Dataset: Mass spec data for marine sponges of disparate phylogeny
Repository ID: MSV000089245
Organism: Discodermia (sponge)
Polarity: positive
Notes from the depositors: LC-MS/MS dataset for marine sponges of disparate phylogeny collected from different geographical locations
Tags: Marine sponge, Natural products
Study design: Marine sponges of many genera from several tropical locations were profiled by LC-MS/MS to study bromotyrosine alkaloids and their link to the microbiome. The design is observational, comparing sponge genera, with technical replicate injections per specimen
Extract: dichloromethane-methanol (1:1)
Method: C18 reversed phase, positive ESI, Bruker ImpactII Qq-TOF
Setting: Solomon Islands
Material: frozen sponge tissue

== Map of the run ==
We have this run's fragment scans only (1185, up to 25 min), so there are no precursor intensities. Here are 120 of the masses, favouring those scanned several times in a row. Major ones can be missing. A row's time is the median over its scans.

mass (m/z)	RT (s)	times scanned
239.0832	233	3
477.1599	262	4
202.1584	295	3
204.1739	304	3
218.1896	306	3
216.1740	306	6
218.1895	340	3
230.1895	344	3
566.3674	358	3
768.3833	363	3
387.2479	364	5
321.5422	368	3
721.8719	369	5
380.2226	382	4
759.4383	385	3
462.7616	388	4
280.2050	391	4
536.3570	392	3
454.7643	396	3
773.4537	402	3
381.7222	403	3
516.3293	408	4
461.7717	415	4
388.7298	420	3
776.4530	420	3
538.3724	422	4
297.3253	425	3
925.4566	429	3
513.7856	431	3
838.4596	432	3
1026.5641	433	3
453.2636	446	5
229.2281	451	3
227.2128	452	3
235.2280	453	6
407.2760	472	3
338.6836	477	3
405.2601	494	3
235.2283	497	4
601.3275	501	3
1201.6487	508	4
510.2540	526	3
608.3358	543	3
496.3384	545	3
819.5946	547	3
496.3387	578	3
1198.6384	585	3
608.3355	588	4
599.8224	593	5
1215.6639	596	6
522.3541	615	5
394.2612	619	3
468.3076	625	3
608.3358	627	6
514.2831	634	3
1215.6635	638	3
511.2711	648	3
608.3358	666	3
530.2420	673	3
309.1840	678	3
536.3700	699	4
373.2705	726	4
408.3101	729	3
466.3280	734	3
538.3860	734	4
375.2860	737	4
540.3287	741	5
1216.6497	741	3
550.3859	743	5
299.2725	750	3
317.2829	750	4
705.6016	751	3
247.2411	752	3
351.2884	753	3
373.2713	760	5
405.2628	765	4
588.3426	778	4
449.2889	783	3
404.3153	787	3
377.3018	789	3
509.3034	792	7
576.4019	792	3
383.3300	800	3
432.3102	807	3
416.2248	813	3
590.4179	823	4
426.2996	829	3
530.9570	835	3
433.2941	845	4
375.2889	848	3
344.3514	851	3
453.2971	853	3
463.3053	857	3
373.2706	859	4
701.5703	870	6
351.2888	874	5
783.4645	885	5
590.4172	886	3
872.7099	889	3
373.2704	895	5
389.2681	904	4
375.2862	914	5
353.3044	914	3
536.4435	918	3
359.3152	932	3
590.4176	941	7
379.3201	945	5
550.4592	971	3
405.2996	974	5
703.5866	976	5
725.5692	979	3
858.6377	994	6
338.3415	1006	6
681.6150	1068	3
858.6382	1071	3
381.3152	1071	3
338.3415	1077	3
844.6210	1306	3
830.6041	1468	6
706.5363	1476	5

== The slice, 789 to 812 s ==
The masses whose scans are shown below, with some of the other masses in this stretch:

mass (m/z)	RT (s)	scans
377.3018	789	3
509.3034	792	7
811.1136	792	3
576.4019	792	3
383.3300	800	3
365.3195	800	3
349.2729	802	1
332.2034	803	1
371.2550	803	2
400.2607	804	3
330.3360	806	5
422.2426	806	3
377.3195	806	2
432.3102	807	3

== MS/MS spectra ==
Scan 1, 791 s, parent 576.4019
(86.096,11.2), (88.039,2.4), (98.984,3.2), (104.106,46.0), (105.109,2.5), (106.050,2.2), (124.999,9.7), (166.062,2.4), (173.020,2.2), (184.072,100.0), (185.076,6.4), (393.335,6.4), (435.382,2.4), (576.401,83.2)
Lipid: LPC 22:2 (C30H58NO7P, [M+H]+). The chain is known only by its carbons and double bonds.
Annotated peaks: 576.401: C30H59NO7P+ (precursor); 393.335: C25H45O3+ (C5H14NO4P lost); 184.072: C5H15NO4P+; 124.999: C2H6O4P+; 104.106: C5H14NO+; 86.096: C5H12N+

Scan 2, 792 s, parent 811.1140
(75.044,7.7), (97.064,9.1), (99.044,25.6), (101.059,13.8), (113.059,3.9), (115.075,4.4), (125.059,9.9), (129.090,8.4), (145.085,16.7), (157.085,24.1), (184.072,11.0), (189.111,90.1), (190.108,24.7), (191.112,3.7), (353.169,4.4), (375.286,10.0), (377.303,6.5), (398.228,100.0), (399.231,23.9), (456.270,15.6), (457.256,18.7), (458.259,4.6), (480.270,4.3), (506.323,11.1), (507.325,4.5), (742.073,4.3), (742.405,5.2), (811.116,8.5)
Small ions: 157.085 C8H13O3+, 145.085 C7H13O3+, 129.090 C7H13O2+, 125.059 C7H9O2+, 101.059 C5H9O2+, 99.044 C5H7O2+, 97.064 C6H9O+, 75.044 C3H7O2+.

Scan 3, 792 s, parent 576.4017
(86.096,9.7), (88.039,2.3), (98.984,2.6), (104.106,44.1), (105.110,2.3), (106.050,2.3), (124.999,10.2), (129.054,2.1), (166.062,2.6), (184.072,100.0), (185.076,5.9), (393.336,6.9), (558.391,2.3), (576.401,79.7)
Level 3: LPC 22:2 | C30H58NO7P | [M+H]+. The chain is known only by its carbons and double bonds.
Annotated peaks: 576.401: C30H59NO7P+ (precursor); 393.336: C25H45O3+ (C5H14NO4P lost); 184.072: C5H15NO4P+; 124.999: C2H6O4P+; 104.106: C5H14NO+; 86.096: C5H12N+

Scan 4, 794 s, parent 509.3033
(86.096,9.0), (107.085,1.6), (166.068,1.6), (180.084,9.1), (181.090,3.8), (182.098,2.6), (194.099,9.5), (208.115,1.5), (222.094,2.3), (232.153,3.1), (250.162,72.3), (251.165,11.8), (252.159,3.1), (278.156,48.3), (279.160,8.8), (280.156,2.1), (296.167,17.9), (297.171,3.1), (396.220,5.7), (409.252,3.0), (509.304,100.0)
Formula candidates: C27H45N2O5S+ 0.74. Under C27H45N2O5S+: assigned ions: 409.252 C22H37N2O3S+, 396.220 C21H34NO4S+, 296.167 C16H26NO2S+, 278.156 C16H24NOS+, 252.159 C14H22NO3+, 250.162 C15H24NS+, 232.153 C11H22NO4+, 194.099 C11H16NS+, 180.084 C10H14NS+, 86.096 C5H12N+.

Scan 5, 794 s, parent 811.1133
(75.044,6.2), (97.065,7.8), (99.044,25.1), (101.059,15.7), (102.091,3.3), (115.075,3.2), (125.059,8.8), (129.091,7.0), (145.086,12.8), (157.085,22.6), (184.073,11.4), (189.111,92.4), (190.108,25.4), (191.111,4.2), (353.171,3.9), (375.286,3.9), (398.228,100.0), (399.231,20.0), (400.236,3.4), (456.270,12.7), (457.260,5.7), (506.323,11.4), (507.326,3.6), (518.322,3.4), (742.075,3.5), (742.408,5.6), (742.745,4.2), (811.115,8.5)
Small ions: 145.086 C7H13O3+, 129.091 C7H13O2+, 125.059 C7H9O2+, 101.059 C5H9O2+, 99.044 C5H7O2+, 97.065 C6H9O+, 75.044 C3H7O2+.

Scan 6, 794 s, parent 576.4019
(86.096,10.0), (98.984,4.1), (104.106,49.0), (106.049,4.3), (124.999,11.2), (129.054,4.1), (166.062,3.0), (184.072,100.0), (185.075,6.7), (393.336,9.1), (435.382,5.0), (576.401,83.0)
The ion is C30H59NO7P+. Confidence 1.00. Likely class: Glycerophospholipids.
Annotated peaks: 576.401: C30H59NO7P+ (precursor); 435.382: C28H51O3+ (C2H8NO4P lost); 393.336: C25H45O3+ (C5H14NO4P lost); 184.072: C5H15NO4P+; 129.054: C6H9O3+; 124.999: C2H6O4P+; 106.049: C3H8NO3+; 104.106: C5H14NO+; 98.984: H4O4P+; 86.096: C5H12N+

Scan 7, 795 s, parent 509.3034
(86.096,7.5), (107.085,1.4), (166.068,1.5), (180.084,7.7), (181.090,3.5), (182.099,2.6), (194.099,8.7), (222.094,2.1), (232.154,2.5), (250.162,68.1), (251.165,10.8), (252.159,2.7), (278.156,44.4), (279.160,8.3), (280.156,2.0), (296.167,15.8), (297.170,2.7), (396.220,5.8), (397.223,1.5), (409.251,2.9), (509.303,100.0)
Formula candidates: C27H45N2O5S+ 0.52. Under C27H45N2O5S+: fragment formulas: 409.251 C22H37N2O3S+, 396.220 C21H34NO4S+, 296.167 C16H26NO2S+, 278.156 C16H24NOS+, 250.162 C15H24NS+, 194.099 C11H16NS+, 180.084 C10H14NS+, 86.096 C5H12N+.

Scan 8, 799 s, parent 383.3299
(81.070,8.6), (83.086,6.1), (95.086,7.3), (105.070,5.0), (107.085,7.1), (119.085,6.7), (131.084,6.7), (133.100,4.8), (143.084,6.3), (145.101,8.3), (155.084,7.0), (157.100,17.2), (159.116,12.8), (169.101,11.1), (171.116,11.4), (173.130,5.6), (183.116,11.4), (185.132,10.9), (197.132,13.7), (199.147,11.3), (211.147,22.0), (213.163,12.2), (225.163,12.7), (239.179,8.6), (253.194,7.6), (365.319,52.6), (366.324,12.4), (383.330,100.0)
The ion is C27H43O+. Confidence 1.00. Likely class: Steroids and steroid derivatives.
Annotated peaks: 383.330: C27H43O+ (precursor); 365.319: C27H41+ (H2O lost); 253.194: C19H25+ (C8H18O lost); 239.179: C18H23+ (C9H20O lost); 225.163: C17H21+ (C10H22O lost); 213.163: C16H21+ (C11H22O lost); 211.147: C16H19+ (C11H24O lost); 199.147: C15H19+ (C12H24O lost); 197.132: C15H17+ (C12H26O lost); 185.132: C14H17+ (C13H26O lost); 183.116: C14H15+; 171.116: C13H15+; 169.101: C13H13+; 159.116: C12H15+; 157.100: C12H13+; 155.084: C12H11+; 145.101: C11H13+; 143.084: C11H11+; 133.100: C10H13+; 131.084: C10H11+; 119.085: C9H11+; 107.085: C8H11+; 105.070: C8H9+; 95.086: C7H11+; 83.086: C6H11+; 81.070: C6H9+
Structure candidates, most likely first: CC(C)CCCC(C)C1CC=C2C3=C(CCC21C)C1(C)CCC(O)CC1=CC3 as [M+H]+: 0.08; CC(C)CCCC(C)C1CCC2C3C(O)C=C4CC(O)CCC4(C)C3CC(O)C12C as [M+H-2H2O]+: 0.06; other: 0.86

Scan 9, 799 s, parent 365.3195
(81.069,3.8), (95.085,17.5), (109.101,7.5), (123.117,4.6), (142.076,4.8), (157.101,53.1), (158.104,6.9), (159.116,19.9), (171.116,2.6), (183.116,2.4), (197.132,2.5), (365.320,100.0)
Tentative composition C27H41+. Confidence 0.82.
Annotated peaks: 365.320: C27H41+ (precursor); 197.132: C15H17+ (C12H24 lost); 183.116: C14H15+ (C13H26 lost); 171.116: C13H15+ (C14H26 lost); 159.116: C12H15+; 157.101: C12H13+; 123.117: C9H15+; 109.101: C8H13+; 95.085: C7H11+; 81.069: C6H9+

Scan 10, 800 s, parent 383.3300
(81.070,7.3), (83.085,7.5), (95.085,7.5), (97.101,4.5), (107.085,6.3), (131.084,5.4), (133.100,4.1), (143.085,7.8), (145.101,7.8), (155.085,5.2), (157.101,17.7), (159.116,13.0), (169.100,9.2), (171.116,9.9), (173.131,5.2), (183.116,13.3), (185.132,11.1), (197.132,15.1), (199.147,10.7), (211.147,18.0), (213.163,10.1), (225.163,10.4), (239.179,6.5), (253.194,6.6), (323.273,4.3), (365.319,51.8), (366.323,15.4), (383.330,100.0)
The ion is C27H43O+. Confidence 1.00. Likely class: Steroids and steroid derivatives.
Annotated peaks: 383.330: C27H43O+ (precursor); 365.319: C27H41+ (H2O lost); 323.273: C24H35+ (C3H8O lost); 253.194: C19H25+ (C8H18O lost); 239.179: C18H23+ (C9H20O lost); 225.163: C17H21+ (C10H22O lost); 213.163: C16H21+ (C11H22O lost); 211.147: C16H19+ (C11H24O lost); 199.147: C15H19+ (C12H24O lost); 197.132: C15H17+ (C12H26O lost); 185.132: C14H17+ (C13H26O lost); 183.116: C14H15+; 173.131: C13H17+; 171.116: C13H15+; 169.100: C13H13+; 159.116: C12H15+; 157.101: C12H13+; 155.085: C12H11+; 145.101: C11H13+; 143.085: C11H11+; 133.100: C10H13+; 131.084: C10H11+; 107.085: C8H11+; 97.101: C7H13+; 95.085: C7H11+; 83.085: C6H11+; 81.070: C6H9+
Structure candidates, most likely first: CC(C)CCCC(C)C1CC=C2C3=C(CCC21C)C1(C)CCC(O)CC1=CC3 as [M+H]+: 0.08; CC(C)CCCC(C)C1CCC2C3C(O)C=C4CC(O)CCC4(C)C3CC(O)C12C as [M+H-2H2O]+: 0.06; other: 0.86

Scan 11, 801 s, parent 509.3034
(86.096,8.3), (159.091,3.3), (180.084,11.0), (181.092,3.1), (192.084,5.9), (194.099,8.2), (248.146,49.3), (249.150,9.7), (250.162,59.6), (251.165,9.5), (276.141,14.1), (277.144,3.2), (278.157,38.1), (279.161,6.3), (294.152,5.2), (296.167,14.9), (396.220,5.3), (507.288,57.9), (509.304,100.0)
Formula candidates: C27H45N2O5S+ 0.64. Under C27H45N2O5S+: fragment formulas: 396.220 C21H34NO4S+, 296.167 C16H26NO2S+, 278.157 C16H24NOS+, 276.141 C16H22NOS+, 250.162 C15H24NS+, 248.146 C15H22NS+, 194.099 C11H16NS+, 192.084 C11H14NS+, 180.084 C10H14NS+, 159.091 C10H11N2+, 86.096 C5H12N+.

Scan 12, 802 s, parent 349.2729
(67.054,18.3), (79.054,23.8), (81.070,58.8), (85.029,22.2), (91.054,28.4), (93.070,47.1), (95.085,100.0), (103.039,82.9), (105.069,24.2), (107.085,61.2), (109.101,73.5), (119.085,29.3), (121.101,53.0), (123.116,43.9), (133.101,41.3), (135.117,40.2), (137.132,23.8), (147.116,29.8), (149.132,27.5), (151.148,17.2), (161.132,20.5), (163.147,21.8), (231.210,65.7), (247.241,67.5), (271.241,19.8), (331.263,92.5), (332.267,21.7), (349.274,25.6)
The ion is C22H37O3+. Confidence 1.00.
Annotated peaks: 349.274: C22H37O3+ (precursor); 331.263: C22H35O2+ (H2O lost); 271.241: C20H31+ (C2H6O3 lost); 247.241: C18H31+ (C4H6O3 lost); 231.210: C17H27+ (C5H10O3 lost); 163.147: C12H19+ (C10H18O3 lost); 161.132: C12H17+ (C10H20O3 lost); 151.148: C11H19+ (C11H18O3 lost); 149.132: C11H17+; 147.116: C11H15+; 137.132: C10H17+; 135.117: C10H15+; 133.101: C10H13+; 123.116: C9H15+; 121.101: C9H13+; 119.085: C9H11+; 109.101: C8H13+; 107.085: C8H11+; 105.069: C8H9+; 103.039: C4H7O3+; 95.085: C7H11+; 93.070: C7H9+; 91.054: C7H7+; 85.029: C4H5O2+; 81.070: C6H9+; 79.054: C6H7+; 67.054: C5H7+

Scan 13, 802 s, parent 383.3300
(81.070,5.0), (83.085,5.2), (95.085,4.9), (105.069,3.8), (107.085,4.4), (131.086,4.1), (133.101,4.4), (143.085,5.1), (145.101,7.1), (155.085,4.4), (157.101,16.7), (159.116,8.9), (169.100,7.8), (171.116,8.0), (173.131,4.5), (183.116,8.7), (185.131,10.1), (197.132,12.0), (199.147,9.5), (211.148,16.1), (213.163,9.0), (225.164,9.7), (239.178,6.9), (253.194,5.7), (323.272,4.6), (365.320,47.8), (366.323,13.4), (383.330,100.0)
The ion is C27H43O+. Confidence 1.00. Likely class: Steroids and steroid derivatives.
Annotated peaks: 383.330: C27H43O+ (precursor); 365.320: C27H41+ (H2O lost); 323.272: C24H35+ (C3H8O lost); 253.194: C19H25+ (C8H18O lost); 239.178: C18H23+ (C9H20O lost); 225.164: C17H21+ (C10H22O lost); 213.163: C16H21+ (C11H22O lost); 211.148: C16H19+ (C11H24O lost); 199.147: C15H19+ (C12H24O lost); 197.132: C15H17+ (C12H26O lost); 185.131: C14H17+ (C13H26O lost); 183.116: C14H15+; 173.131: C13H17+; 171.116: C13H15+; 169.100: C13H13+; 159.116: C12H15+; 157.101: C12H13+; 155.085: C12H11+; 145.101: C11H13+; 143.085: C11H11+; 133.101: C10H13+; 131.086: C10H11+; 107.085: C8H11+; 105.069: C8H9+; 95.085: C7H11+; 83.085: C6H11+; 81.070: C6H9+
Structure candidates, most likely first: CC(C)CCCC(C)C1CC=C2C3=C(CCC21C)C1(C)CCC(O)CC1=CC3 as [M+H]+: 0.08; CC(C)CCCC(C)C1CCC2C3C(O)C=C4CC(O)CCC4(C)C3CC(O)C12C as [M+H-2H2O]+: 0.06; other: 0.86

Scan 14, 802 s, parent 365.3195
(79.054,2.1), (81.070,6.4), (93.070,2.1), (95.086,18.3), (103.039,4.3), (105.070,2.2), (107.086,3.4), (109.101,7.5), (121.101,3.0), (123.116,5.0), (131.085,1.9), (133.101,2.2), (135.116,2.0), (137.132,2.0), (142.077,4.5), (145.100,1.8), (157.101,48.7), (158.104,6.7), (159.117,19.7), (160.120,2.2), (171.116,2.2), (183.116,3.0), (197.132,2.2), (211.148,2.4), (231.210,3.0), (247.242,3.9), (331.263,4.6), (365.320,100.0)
Tentative composition C27H41+. Confidence 0.82.
Annotated peaks: 365.320: C27H41+ (precursor); 247.242: C18H31+ (C9H10 lost); 231.210: C17H27+ (C10H14 lost); 211.148: C16H19+ (C11H22 lost); 197.132: C15H17+ (C12H24 lost); 183.116: C14H15+ (C13H26 lost); 171.116: C13H15+ (C14H26 lost); 159.117: C12H15+; 157.101: C12H13+; 137.132: C10H17+; 135.116: C10H15+; 133.101: C10H13+; 123.116: C9H15+; 121.101: C9H13+; 109.101: C8H13+; 107.086: C8H11+; 105.070: C8H9+; 95.086: C7H11+; 93.070: C7H9+; 81.070: C6H9+; 79.054: C6H7+

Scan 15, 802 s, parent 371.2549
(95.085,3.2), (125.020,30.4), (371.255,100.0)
The ion is C22H36NaO3+. This ion alone may not settle the call. Confidence 0.98.
Annotated peaks: 371.255: C22H36NaO3+ (precursor); 125.020: C4H6NaO3+; 95.085: C7H11+

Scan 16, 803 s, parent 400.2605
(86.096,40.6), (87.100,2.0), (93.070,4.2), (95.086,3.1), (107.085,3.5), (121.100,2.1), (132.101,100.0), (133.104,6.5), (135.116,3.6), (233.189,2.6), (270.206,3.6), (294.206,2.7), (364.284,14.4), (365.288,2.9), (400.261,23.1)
Formula candidates: C21H39NO4P+ 0.88. Top candidate: [M+H]+ of C21H38NO4P. Under C21H39NO4P+: peaks explained: 93.070 C7H9+, 86.096 C5H12N+.

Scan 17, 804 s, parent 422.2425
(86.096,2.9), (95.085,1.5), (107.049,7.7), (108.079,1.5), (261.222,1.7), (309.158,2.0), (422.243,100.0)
Small ions: 107.049 C7H7O+, 95.085 C7H11+, 86.096 C5H12N+. Possible markers: 86.096 (leucine or isoleucine immonium).

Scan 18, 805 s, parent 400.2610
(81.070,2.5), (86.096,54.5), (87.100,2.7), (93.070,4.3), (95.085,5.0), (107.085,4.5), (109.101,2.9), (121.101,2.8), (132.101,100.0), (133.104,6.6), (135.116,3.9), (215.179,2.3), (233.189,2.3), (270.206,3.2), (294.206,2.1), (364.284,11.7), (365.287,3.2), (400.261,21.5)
Formula candidates: C21H39NO4P+ 0.71; C22H39ClNO3+ 0.13. Top candidate: [M+H]+ of C21H38NO4P. Under C21H39NO4P+: assigned ions: 107.085 C8H11+, 95.085 C7H11+, 93.070 C7H9+, 86.096 C5H12N+.

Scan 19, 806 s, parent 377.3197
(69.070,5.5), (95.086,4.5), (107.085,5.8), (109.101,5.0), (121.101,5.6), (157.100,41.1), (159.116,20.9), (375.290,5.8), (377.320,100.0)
The ion is C28H41+. Confidence 0.92.
Annotated peaks: 377.320: C28H41+ (precursor); 159.116: C12H15+; 157.100: C12H13+; 121.101: C9H13+; 109.101: C8H13+; 107.085: C8H11+; 95.086: C7H11+; 69.070: C5H9+

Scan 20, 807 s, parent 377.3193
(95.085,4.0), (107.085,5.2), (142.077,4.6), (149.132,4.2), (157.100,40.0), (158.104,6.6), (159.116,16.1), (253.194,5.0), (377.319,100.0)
The ion is C28H41+. Confidence 0.92.
Annotated peaks: 377.319: C28H41+ (precursor); 253.194: C19H25+ (C9H16 lost); 159.116: C12H15+; 157.100: C12H13+; 149.132: C11H17+; 142.077: C11H10+•; 107.085: C8H11+; 95.085: C7H11+

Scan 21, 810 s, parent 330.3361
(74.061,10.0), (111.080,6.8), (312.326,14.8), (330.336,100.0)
The ion is C20H44NO2+. Confidence 0.99.
Annotated peaks: 330.336: C20H44NO2+ (precursor); 312.326: C20H42NO+ (H2O lost); 111.080: C7H11O+; 74.061: C3H8NO+
Structure candidates for C20H43NO2 [M+H]+, most likely first: 1-(2-hydroxyethylamino)octadecan-2-ol, CCCCCCCCCCCCCCCCC(O)CNCCO: 0.24; 18-(2-hydroxyethylamino)octadecan-7-ol, CCCCCCC(O)CCCCCCCCCCCNCCO: 0.08; other: 0.68

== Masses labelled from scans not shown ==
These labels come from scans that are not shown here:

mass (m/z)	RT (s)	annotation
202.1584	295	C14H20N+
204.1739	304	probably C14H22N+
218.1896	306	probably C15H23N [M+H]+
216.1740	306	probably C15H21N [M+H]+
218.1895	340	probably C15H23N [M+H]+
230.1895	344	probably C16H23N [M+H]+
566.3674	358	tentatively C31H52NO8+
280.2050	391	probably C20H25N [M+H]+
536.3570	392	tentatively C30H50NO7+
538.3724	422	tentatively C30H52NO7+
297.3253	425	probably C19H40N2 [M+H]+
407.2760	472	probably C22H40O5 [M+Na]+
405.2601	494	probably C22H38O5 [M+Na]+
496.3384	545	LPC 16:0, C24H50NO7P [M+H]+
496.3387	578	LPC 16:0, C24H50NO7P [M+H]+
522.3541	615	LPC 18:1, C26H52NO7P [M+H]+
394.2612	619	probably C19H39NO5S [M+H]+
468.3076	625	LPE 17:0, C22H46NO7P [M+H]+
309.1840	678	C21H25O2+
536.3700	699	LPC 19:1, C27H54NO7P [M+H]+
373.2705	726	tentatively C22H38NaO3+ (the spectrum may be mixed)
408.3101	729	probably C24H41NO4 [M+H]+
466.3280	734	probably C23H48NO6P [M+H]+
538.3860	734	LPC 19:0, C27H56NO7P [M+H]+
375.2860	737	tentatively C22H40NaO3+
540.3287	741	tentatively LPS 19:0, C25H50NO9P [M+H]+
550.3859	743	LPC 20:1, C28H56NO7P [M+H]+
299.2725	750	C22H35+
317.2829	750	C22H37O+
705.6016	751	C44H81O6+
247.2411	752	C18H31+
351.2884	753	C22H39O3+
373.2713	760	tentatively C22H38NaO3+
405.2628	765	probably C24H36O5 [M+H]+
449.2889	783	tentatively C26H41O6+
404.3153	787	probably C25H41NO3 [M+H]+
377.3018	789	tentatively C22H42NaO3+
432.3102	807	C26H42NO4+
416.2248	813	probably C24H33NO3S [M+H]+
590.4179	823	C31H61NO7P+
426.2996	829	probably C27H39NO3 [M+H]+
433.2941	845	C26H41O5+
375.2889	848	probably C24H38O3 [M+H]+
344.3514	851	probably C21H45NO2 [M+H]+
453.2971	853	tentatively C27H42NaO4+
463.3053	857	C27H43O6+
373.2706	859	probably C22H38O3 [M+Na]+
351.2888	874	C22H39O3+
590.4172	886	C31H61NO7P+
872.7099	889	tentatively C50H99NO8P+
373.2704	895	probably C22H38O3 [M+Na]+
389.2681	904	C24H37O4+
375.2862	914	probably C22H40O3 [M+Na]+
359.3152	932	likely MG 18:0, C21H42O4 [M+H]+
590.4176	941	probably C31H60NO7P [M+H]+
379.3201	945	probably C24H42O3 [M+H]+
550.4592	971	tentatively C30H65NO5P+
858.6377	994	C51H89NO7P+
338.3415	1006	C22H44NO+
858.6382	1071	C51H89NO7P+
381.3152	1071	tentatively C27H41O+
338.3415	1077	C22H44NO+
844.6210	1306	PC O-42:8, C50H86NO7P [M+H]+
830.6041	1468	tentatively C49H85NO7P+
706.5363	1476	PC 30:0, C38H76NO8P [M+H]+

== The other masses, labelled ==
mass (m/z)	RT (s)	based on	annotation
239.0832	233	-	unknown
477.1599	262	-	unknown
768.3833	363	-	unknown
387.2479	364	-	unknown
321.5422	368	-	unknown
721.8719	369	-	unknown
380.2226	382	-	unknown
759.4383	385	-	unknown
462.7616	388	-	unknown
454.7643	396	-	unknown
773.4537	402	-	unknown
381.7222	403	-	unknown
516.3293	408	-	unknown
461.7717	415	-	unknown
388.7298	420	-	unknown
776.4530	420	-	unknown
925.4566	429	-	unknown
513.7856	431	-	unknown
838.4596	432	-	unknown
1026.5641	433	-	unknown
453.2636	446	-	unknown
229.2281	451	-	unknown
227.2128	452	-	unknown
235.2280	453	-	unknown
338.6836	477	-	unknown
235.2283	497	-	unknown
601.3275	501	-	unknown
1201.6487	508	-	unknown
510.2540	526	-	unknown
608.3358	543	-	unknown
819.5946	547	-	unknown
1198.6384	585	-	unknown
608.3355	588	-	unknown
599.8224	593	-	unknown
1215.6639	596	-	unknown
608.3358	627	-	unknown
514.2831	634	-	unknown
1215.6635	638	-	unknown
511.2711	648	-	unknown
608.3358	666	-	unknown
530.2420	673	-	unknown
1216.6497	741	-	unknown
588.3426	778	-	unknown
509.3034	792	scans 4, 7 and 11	unknown
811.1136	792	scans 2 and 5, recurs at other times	unknown (perhaps background, or a peak's tail)
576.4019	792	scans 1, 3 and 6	LPC 22:2, C30H58NO7P [M+H]+
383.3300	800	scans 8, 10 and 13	C27H43O+
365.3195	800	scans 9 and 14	tentatively C27H41+
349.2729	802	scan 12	C22H37O3+
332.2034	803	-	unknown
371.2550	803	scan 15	probably C22H36NaO3+
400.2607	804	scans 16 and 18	unknown
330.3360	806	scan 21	C20H44NO2+
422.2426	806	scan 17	unknown
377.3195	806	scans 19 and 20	C28H41+
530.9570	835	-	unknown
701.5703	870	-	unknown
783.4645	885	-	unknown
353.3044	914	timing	probably [M+H]+ of the molecule that gives 375.2862 (C22H40O3)
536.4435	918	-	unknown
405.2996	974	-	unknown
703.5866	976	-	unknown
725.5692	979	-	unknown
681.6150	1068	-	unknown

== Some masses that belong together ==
- At 914 s, 2 masses probably come from one molecule, C22H40O3: 375.2862 [M+Na]+ and 353.3044 [M+H]+.